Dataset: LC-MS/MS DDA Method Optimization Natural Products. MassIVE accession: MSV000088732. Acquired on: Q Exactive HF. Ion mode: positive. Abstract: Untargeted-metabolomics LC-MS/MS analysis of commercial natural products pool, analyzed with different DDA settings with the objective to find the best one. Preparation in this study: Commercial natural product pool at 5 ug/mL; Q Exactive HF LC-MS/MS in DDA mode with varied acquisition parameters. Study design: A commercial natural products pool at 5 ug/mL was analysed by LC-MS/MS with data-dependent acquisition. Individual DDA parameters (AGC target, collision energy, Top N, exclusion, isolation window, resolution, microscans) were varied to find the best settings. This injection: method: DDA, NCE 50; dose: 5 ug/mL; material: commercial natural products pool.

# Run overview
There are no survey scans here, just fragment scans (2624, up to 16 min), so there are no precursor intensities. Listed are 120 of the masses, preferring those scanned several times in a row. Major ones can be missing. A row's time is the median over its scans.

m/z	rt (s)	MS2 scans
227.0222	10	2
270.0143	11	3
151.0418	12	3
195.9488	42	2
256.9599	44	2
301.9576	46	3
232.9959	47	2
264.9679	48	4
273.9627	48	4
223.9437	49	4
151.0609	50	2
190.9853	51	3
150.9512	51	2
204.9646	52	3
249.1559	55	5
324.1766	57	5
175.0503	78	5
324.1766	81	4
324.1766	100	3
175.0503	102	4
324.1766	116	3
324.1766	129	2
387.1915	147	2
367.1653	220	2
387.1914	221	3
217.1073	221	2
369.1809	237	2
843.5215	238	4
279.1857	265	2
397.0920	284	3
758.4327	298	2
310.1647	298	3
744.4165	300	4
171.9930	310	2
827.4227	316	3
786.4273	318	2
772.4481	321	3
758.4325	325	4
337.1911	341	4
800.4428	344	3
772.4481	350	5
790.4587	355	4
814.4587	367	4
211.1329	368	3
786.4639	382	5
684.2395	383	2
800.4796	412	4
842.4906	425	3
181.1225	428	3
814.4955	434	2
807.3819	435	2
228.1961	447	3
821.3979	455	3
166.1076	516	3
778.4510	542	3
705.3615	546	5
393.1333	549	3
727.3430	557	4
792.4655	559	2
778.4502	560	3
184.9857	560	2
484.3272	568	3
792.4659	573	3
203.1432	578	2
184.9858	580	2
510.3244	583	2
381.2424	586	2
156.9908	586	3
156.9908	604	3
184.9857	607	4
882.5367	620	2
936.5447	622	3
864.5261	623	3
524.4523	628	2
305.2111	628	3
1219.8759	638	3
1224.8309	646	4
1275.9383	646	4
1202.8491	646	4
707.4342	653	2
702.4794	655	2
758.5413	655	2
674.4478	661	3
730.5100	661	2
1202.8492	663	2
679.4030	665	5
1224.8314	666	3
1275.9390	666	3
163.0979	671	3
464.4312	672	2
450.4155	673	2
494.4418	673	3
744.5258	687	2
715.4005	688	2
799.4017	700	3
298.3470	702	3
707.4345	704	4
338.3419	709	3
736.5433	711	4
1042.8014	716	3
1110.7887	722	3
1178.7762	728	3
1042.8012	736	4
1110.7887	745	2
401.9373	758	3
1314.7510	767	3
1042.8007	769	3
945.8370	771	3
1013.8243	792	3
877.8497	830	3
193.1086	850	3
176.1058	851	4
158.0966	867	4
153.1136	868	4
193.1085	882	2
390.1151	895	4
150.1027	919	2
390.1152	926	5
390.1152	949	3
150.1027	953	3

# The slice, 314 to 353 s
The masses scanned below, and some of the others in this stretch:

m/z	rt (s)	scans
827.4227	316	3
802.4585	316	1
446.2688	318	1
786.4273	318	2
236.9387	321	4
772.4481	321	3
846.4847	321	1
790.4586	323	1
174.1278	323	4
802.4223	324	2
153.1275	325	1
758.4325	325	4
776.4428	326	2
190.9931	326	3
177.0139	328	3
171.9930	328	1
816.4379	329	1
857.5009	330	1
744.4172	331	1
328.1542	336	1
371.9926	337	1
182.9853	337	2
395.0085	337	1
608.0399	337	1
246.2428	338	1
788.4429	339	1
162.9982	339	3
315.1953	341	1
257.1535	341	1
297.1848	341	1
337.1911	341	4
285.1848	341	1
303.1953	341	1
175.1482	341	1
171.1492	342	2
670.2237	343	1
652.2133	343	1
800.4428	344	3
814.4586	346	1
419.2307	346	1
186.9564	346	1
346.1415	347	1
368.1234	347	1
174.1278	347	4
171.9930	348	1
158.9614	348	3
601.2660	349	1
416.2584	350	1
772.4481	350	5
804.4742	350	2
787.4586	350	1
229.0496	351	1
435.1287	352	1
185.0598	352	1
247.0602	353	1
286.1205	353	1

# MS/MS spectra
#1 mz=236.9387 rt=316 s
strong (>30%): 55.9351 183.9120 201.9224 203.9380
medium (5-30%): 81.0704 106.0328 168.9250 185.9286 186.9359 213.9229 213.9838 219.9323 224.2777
Reads as inorganic or metal-containing ion.

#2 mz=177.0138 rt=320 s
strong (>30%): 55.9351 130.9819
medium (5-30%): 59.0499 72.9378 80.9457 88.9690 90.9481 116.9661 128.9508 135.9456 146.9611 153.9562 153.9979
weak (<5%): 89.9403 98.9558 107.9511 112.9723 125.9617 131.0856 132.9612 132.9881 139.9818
Reads as inorganic or metal-containing ion.

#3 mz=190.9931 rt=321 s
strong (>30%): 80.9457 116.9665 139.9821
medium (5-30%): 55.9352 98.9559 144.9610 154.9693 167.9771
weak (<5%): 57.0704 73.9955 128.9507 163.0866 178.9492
Reads as inorganic or metal-containing ion.

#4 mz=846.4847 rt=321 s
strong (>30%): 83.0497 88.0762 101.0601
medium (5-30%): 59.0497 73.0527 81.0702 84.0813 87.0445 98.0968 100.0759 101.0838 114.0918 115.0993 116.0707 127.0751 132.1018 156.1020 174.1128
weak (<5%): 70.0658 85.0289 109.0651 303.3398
Tentatively COC1C(O)CC(=O)OC(C)CC=CC=CC(OC2CC(C)(O)C(O)C(C)O2)C(C)CC(CC=O)C1OC1OC(C)C(OC2CC(C)(O)C(O)C(C)O2)C(N(C)C)C1O (C42H71NO16, [M+H]+). Class: Organooxygen compounds.
Possible structures for C42H71NO16 [M+H]+ (probability): 0.53 COC1C(O)CC(=O)OC(C)CC=CC=CC(OC2CC(C)(O)C(O)C(C)O2)C(C)CC(CC=O)C1OC1OC(C)C(OC2CC(C)(O)C(O)C(C)O2)C(N(C)C)C1O; 0.03 COC1C(O)CC(=O)OC(C)CC=CC=CC(OC2CC(C)(O)C(O)CO2)C(C)CC(CC=O)C1OC1OC(C)C(OC2CC(C)(OC)C(O)C(C)O2)C(N(C)C)C1O (in silico); 0.44 other
Peak assignments: 174.1128: C8H16NO3+; 156.1020: C8H14NO2+; 132.1018: C6H14NO2+; 127.0751: C7H11O2+; 116.0707: C5H10NO2+; 114.0918: C6H12NO+; 101.0601: C5H9O2+; 100.0759: C5H10NO+; 98.0968: C6H12N+; 88.0762: C4H10NO+; 87.0445: C4H7O2+; 85.0289: C4H5O2+; 84.0813: C5H10N+; 83.0497: C5H7O+; 81.0702: C6H9+; 59.0497: C3H7O+

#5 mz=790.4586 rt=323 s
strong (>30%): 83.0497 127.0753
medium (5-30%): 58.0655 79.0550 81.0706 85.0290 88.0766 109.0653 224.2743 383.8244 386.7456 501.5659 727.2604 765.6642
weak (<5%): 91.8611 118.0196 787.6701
Best ion formula, uncertain: C39H68NO15+.
Peak assignments: 127.0753: C7H11O2+; 109.0653: C7H9O+; 88.0766: C4H10NO+; 85.0290: C4H5O2+; 83.0497: C5H7O+; 81.0706: C6H9+; 79.0550: C6H7+; 58.0655: C3H8N+

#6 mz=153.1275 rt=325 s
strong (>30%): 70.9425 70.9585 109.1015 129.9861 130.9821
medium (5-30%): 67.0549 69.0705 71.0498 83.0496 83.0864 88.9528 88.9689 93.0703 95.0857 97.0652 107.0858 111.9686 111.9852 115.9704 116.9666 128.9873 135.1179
Composition C10H17O+; not identified further. Some main peaks are unassigned, so the spectrum may be mixed.

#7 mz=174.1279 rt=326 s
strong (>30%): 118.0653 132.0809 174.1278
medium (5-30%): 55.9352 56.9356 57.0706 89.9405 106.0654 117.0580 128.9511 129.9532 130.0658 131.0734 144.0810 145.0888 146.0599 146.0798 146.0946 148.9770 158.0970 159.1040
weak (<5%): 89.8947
Likely 2,2,4-Trimethyl-1,2-dihydroquinoline, CC1=CC(C)(C)Nc2ccccc21 (C12H15N, [M+H]+). Class: Quinolines and derivatives.
Possible structures for C12H15N [M+H]+ (probability): 0.88 2,2,4-Trimethyl-1,2-dihydroquinoline, CC1=CC(C)(C)Nc2ccccc21; 0.12 other
Peak assignments: 174.1278: C12H16N+ (precursor); 159.1040: C11H13N+•; 158.0970: C11H12N+ loss of CH4; 145.0888: C10H11N+•; 144.0810: C10H10N+ loss of C2H6; 132.0809: C9H10N+ loss of C3H6; 130.0658: C9H8N+ loss of C3H8; 118.0653: C8H8N+ loss of C4H8; 117.0580: C8H7N+•; 106.0654: C7H8N+ loss of C5H8; 57.0706: C4H9+ loss of C8H7N

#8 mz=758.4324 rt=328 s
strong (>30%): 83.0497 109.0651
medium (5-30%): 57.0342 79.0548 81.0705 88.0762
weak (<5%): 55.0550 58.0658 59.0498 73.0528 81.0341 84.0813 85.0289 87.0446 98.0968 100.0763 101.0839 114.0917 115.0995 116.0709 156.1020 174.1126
Tentatively Leucomycin A7, CCC(=O)OC1C(C)OC(OC2C(C)OC(OC3C(CC=O)CC(C)C(O)C=CC=CCC(C)OC(=O)CC(O)C3OC)C(O)C2N(C)C)CC1(C)O (C38H63NO14, [M+H]+).
Possible structures for C38H63NO14 [M+H]+ (probability): 0.68 Leucomycin A7, CCC(=O)OC1C(C)OC(OC2C(C)OC(OC3C(CC=O)CC(C)C(O)C=CC=CCC(C)OC(=O)CC(O)C3OC)C(O)C2N(C)C)CC1(C)O; 0.32 other
Peak assignments: 174.1126: C8H16NO3+; 116.0709: C5H10NO2+; 109.0651: C7H9O+; 98.0968: C6H12N+; 88.0762: C4H10NO+; 87.0446: C4H7O2+; 83.0497: C5H7O+; 81.0705: C6H9+; 79.0548: C6H7+; 57.0342: C3H5O+

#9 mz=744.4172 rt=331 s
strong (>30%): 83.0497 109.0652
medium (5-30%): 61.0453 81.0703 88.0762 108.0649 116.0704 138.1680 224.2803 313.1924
Tentatively Leucomycin A9, COC1C(O)CC(=O)OC(C)CC=CC=CC(O)C(C)CC(CC=O)C1OC1OC(C)C(OC2CC(C)(O)C(OC(C)=O)C(C)O2)C(N(C)C)C1O or a related isomer (C37H61NO14, [M+H]+). Class: Organooxygen compounds.
Peak assignments: 116.0704: C5H10NO2+; 109.0652: C7H9O+; 108.0649: C3H10NO3+; 88.0762: C4H10NO+; 83.0497: C5H7O+; 81.0703: C6H9+

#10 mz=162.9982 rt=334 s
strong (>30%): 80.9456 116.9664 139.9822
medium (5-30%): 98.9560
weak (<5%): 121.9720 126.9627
Reads as inorganic or metal-containing ion.

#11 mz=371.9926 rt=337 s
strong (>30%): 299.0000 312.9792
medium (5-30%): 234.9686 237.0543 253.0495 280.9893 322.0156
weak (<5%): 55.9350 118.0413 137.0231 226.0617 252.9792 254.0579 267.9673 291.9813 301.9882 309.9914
Reads as metal adduct ion.

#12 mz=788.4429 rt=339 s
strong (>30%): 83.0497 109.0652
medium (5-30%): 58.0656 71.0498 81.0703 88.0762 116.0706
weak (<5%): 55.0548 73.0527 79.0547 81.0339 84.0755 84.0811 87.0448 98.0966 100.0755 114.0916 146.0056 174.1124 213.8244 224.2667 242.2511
Tentatively CCCC(=O)OC1C(C)OC(OC2C(C)OC(OC3C(CC=O)CC(C)C(O)C=CCC(C)OC(=O)CC(OC(C)=O)C3OC)C(O)C2N(C)C)CC1(C)O or a related isomer (C39H65NO15, [M+H]+).
Peak assignments: 174.1124: C8H16NO3+; 116.0706: C5H10NO2+; 109.0652: C7H9O+; 98.0966: C6H12N+; 88.0762: C4H10NO+; 83.0497: C5H7O+; 81.0703: C6H9+; 79.0547: C6H7+; 71.0498: C4H7O+; 58.0656: C3H8N+

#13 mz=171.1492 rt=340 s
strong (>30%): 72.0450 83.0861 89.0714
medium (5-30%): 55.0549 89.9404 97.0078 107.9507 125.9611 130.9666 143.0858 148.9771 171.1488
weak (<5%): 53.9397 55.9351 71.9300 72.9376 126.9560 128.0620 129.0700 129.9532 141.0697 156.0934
Ion C9H19N2O+, likely [M+H]+ of C9H18N2O; structure open.
Possible structures for C9H18N2O [M+H]+ (probability): 0.24 3-Cyclohexyl-1,1-dimethylurea, CN(C)C(=O)NC1CCCCC1; 0.76 other
Peak assignments: 171.1488: C9H19N2O+ (precursor); 89.0714: C3H9N2O+ loss of C6H10; 83.0861: C6H11+ loss of C3H8N2O; 72.0450: C3H6NO+ loss of C6H13N; 55.0549: C4H7+ loss of C5H12N2O

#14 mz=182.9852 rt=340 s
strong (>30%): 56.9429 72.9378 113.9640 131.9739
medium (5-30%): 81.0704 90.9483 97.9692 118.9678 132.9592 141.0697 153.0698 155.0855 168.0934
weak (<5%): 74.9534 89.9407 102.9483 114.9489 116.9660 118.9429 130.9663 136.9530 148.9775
Reads as inorganic or metal-containing ion.

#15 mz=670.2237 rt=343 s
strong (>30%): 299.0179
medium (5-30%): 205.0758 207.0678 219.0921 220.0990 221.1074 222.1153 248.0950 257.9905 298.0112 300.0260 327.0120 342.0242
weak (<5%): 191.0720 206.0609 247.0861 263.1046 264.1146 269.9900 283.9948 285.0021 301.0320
Tentatively CC(C)CC1C(=O)N2CCCC2C2(O)OC(NC(=O)C3(O)C=C4c5cccc6[nH]c(Br)c(c56)CC4N(C)C3)(C(C)C)C(=O)N12 or a related isomer (C32H40BrN5O6, [M+H]+). Class: Ergoline and derivatives.
Possible structures for C32H40BrN5O6 [M+H]+ (probability): 0.24 CC(C)CC1C(=O)N2CCCC2C2(O)OC(NC(=O)C3(O)C=C4c5cccc6[nH]c(Br)c(c56)CC4N(C)C3)(C(C)C)C(=O)N12; 0.12 CC(C)CC1C(=O)N2CCCC2C2(O)OC(NC(=O)C3C=C4c5cccc6[nH]c(Br)c(c56)CC4[N+](C)([O-])C3)(C(C)C)C(=O)N12; 0.05 CC(C)CC1C(=O)N2C(O)CCC2C2(O)OC(NC(=O)C3C=C4c5cccc6[nH]c(Br)c(c56)CC4N(C)C3)(C(C)C)C(=O)N12; 0.04 CC(C)CC1C(=O)N2CCCC2C2(OO)OC(NC(=O)C3C=C4c5cccc6[nH]c(Br)c(c56)CC4N(C)C3)(C(C)C)C(=O)N12; 0.04 CCC(C)C1C(=O)N2CCCC2C2(O)OC(NC(=O)C3(O)C=C4c5cccc6[nH]c(Br)c(c56)CC4N(C)C3)(C(C)C)C(=O)N12 (in silico); 0.51 other
Peak assignments: 342.0242: C16H13BrN3O+; 327.0120: C14H10BrN5+•; 248.0950: C16H12N2O+•; 222.1153: C15H14N2+•; 221.1074: C15H13N2+; 220.0990: C15H12N2+•; 219.0921: C15H11N2+; 207.0678: C12H7N4+; 205.0758: C14H9N2+

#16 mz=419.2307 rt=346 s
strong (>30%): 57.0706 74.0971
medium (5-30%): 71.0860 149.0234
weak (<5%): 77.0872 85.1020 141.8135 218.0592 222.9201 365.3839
Small ions: 74.0971 C4H12N+, 71.0860 C5H11+. No confident formula. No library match.

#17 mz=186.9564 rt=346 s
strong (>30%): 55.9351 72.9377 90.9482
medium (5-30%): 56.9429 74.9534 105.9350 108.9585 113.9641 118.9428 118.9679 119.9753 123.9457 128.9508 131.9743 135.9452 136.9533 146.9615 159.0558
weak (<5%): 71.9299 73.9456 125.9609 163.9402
Reads as inorganic or metal-containing ion.

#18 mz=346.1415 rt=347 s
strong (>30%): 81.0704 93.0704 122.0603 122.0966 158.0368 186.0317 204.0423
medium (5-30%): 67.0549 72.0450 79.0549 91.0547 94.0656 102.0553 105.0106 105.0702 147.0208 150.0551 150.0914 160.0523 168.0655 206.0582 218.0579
Tentatively COC(=O)C1(C(O)C2C=CCCC2)NC(=O)C(CCCl)C1(C)O or a related isomer (C16H24ClNO5, [M+H]+). Class: Carboxylic acids and derivatives.
Possible structures for C16H24ClNO5 [M+H]+ (probability): 0.42 COC(=O)C1(C(O)C2C=CCCC2)NC(=O)C(CCCl)C1(C)O; 0.58 other
Peak assignments: 218.0579: C9H13ClNO3+ loss of C7H12O2; 206.0582: C8H13ClNO3+ loss of C8H12O2; 204.0423: C8H11ClNO3+ loss of C8H14O2; 186.0317: C8H9ClNO2+ loss of C8H16O3; 168.0655: C8H10NO3+ loss of C8H15ClO2; 160.0523: C7H11ClNO+ loss of C9H14O4; 158.0368: C7H9ClNO+ loss of C9H16O4; 150.0914: C9H12NO+ loss of C7H13ClO4; 150.0551: C8H8NO2+ loss of C8H17ClO3; 147.0208: C6H8ClO2+ loss of C10H17NO3; 122.0966: C8H12N+; 122.0603: C7H8NO+; 105.0702: C8H9+; 105.0106: C4H6ClO+; 102.0553: C4H8NO2+; 94.0656: C6H8N+; 93.0704: C7H9+; 91.0547: C7H7+; 81.0704: C6H9+; 79.0549: C6H7+; 72.0450: C3H6NO+; 67.0549: C5H7+

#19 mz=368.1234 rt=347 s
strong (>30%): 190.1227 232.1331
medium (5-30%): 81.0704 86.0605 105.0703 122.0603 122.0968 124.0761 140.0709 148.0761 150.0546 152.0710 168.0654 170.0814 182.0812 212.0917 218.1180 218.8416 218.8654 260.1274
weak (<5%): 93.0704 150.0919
Elutes with scan 18, and the two masses fit one molecule, C16H24ClNO5, as [M+H]+ there and [M+Na]+ here. The ion is then C16H24ClNNaO5+.
Possible structures for C16H24ClNO5 [M+Na]+ (probability): 0.17 COC(=O)C1(C(O)C2C=CCCC2)NC(=O)C(CCCl)C1(C)O; 0.83 other
Peak assignments: 232.1331: C14H18NO2+; 218.1180: C13H16NO2+; 212.0917: C10H14NO4+ loss of C6H10ClNaO; 190.1227: C12H16NO+ loss of C4H8ClNaO4; 182.0812: C9H12NO3+ loss of C7H12ClNaO2; 170.0814: C8H12NO3+ loss of C8H12ClNaO2; 168.0654: C8H10NO3+; 152.0710: C8H10NO2+; 150.0919: C9H12NO+; 150.0546: C8H8NO2+; 148.0761: C9H10NO+; 140.0709: C7H10NO2+; 124.0761: C7H10NO+; 122.0968: C8H12N+; 122.0603: C7H8NO+; 105.0703: C8H9+; 93.0704: C7H9+; 86.0605: C4H8NO+; 81.0704: C6H9+

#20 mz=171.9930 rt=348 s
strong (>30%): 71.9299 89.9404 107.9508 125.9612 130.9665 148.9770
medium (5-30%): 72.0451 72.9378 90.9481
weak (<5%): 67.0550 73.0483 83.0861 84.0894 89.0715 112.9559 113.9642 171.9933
Reads as inorganic or metal-containing ion.

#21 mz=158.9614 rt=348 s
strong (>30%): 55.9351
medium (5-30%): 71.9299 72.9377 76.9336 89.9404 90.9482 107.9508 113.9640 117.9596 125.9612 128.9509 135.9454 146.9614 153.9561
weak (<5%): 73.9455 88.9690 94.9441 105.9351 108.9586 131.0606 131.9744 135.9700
Reads as salt cluster ion.

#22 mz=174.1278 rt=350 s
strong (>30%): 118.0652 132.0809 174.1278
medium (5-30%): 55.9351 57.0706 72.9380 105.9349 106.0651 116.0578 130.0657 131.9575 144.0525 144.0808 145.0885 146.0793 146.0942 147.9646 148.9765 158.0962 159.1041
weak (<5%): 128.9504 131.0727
Likely 2,2,4-Trimethyl-1,2-dihydroquinoline, CC1=CC(C)(C)Nc2ccccc21 (C12H15N, [M+H]+). Class: Quinolines and derivatives.
Possible structures for C12H15N [M+H]+ (probability): 0.87 2,2,4-Trimethyl-1,2-dihydroquinoline, CC1=CC(C)(C)Nc2ccccc21; 0.13 other
Peak assignments: 174.1278: C12H16N+ (precursor); 159.1041: C11H13N+•; 158.0962: C11H12N+ loss of CH4; 145.0885: C10H11N+•; 144.0808: C10H10N+ loss of C2H6; 132.0809: C9H10N+ loss of C3H6; 130.0657: C9H8N+ loss of C3H8; 118.0652: C8H8N+ loss of C4H8; 106.0651: C7H8N+ loss of C5H8; 57.0706: C4H9+ loss of C8H7N

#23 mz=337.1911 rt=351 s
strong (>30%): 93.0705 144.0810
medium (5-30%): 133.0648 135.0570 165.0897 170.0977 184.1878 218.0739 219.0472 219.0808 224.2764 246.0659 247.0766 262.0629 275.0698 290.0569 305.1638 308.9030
Composition C21H25N2O2+; not identified further.
Peak assignments: 219.0808: C16H11O+ loss of C5H14N2O; 170.0977: C12H12N+ loss of C9H13NO2; 144.0810: C10H10N+ loss of C11H15NO2; 133.0648: C9H9O+; 93.0705: C7H9+

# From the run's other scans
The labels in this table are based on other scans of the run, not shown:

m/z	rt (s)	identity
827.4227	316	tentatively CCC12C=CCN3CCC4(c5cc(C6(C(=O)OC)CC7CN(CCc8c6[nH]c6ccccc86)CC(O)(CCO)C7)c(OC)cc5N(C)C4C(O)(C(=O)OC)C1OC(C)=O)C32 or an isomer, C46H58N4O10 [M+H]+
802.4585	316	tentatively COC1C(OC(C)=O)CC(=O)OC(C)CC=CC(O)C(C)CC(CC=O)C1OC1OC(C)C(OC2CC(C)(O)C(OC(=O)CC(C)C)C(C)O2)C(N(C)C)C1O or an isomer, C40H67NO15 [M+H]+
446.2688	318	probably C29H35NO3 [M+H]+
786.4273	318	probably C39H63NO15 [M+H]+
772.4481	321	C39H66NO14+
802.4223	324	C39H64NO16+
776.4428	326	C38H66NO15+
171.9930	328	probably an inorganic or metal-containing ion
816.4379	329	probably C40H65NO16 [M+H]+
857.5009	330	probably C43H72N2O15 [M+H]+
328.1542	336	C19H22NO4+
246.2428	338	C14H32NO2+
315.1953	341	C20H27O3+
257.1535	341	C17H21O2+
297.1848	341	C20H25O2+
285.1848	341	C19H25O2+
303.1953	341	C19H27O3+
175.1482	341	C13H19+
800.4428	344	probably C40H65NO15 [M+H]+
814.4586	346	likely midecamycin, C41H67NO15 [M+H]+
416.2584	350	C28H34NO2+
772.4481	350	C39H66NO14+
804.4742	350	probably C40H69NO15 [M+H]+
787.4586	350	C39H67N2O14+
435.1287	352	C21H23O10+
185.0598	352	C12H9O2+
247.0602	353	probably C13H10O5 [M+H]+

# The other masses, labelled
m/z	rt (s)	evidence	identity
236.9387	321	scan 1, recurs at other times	probably an inorganic or metal-containing ion (perhaps background, or a peak's tail)
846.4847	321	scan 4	tentatively COC1C(O)CC(=O)OC(C)CC=CC=CC(OC2CC(C)(O)C(O)C(C)O2)C(C)CC(CC=O)C1OC1OC(C)C(OC2CC(C)(O)C(O)C(C)O2)C(N(C)C)C1O, C42H71NO16 [M+H]+
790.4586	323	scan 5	tentatively C39H68NO15+
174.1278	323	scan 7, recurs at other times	likely 2,2,4-Trimethyl-1,2-dihydroquinoline, C12H15N [M+H]+, usually a lab contaminant (perhaps background, or a peak's tail)
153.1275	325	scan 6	probably C10H17O+ (the spectrum may be mixed)
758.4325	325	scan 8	tentatively Leucomycin A7, C38H63NO14 [M+H]+
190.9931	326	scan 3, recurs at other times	probably an inorganic or metal-containing ion (perhaps background, or a peak's tail)
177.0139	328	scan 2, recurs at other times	probably an inorganic or metal-containing ion (perhaps background, or a peak's tail)
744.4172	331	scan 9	tentatively Leucomycin A9 or an isomer, C37H61NO14 [M+H]+
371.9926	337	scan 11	probably a metal adduct ion
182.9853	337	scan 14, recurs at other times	probably an inorganic or metal-containing ion (perhaps background, or a peak's tail)
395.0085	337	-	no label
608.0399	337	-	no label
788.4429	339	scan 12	tentatively CCCC(=O)OC1C(C)OC(OC2C(C)OC(OC3C(CC=O)CC(C)C(O)C=CCC(C)OC(=O)CC(OC(C)=O)C3OC)C(O)C2N(C)C)CC1(C)O or an isomer, C39H65NO15 [M+H]+
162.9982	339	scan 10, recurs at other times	probably an inorganic or metal-containing ion (perhaps background, or a peak's tail)
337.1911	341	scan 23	C21H25N2O2+
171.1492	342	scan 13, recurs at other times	probably C9H18N2O [M+H]+ (perhaps background, or a peak's tail)
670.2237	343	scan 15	tentatively CC(C)CC1C(=O)N2CCCC2C2(O)OC(NC(=O)C3(O)C=C4c5cccc6[nH]c(Br)c(c56)CC4N(C)C3)(C(C)C)C(=O)N12 or an isomer, C32H40BrN5O6 [M+H]+
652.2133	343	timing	probably [M+H-H2O]+ of the molecule that gives 670.2237 (C32H40BrN5O6)
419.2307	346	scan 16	no label
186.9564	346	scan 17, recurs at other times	probably an inorganic or metal-containing ion (perhaps background, or a peak's tail)
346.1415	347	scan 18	tentatively COC(=O)C1(C(O)C2C=CCCC2)NC(=O)C(CCCl)C1(C)O or an isomer, C16H24ClNO5 [M+H]+
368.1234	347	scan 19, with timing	probably [M+Na]+ of the molecule that gives 346.1415 (tentatively COC(=O)C1(C(O)C2C=CCCC2)NC(=O)C(CCCl)C1(C)O or an isomer)
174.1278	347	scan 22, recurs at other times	likely 2,2,4-Trimethyl-1,2-dihydroquinoline, C12H15N [M+H]+, usually a lab contaminant (perhaps background, or a peak's tail)
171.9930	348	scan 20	probably an inorganic or metal-containing ion
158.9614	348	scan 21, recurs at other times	probably a salt cluster ion (perhaps background, or a peak's tail)
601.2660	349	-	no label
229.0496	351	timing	probably [M+H-H2O]+ of the molecule that gives 247.0602 (C13H10O5)
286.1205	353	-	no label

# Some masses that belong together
- At 343 s, 2 masses probably come from one molecule, tentatively CC(C)CC1C(=O)N2CCCC2C2(O)OC(NC(=O)C3(O)C=C4c5cccc6[nH]c(Br)c(c56)CC4N(C)C3)(C(C)C)C(=O)N12 or an isomer (C32H40BrN5O6): 670.2237 [M+H]+ and 652.2133 [M+H-H2O]+.
- At 347 s, 2 masses probably come from one molecule, tentatively COC(=O)C1(C(O)C2C=CCCC2)NC(=O)C(CCCl)C1(C)O or an isomer (C16H24ClNO5): 346.1415 [M+H]+ and 368.1234 [M+Na]+.
- At 353 s, 2 masses probably come from one molecule, C13H10O5: 247.0602 [M+H]+ and 229.0496 [M+H-H2O]+.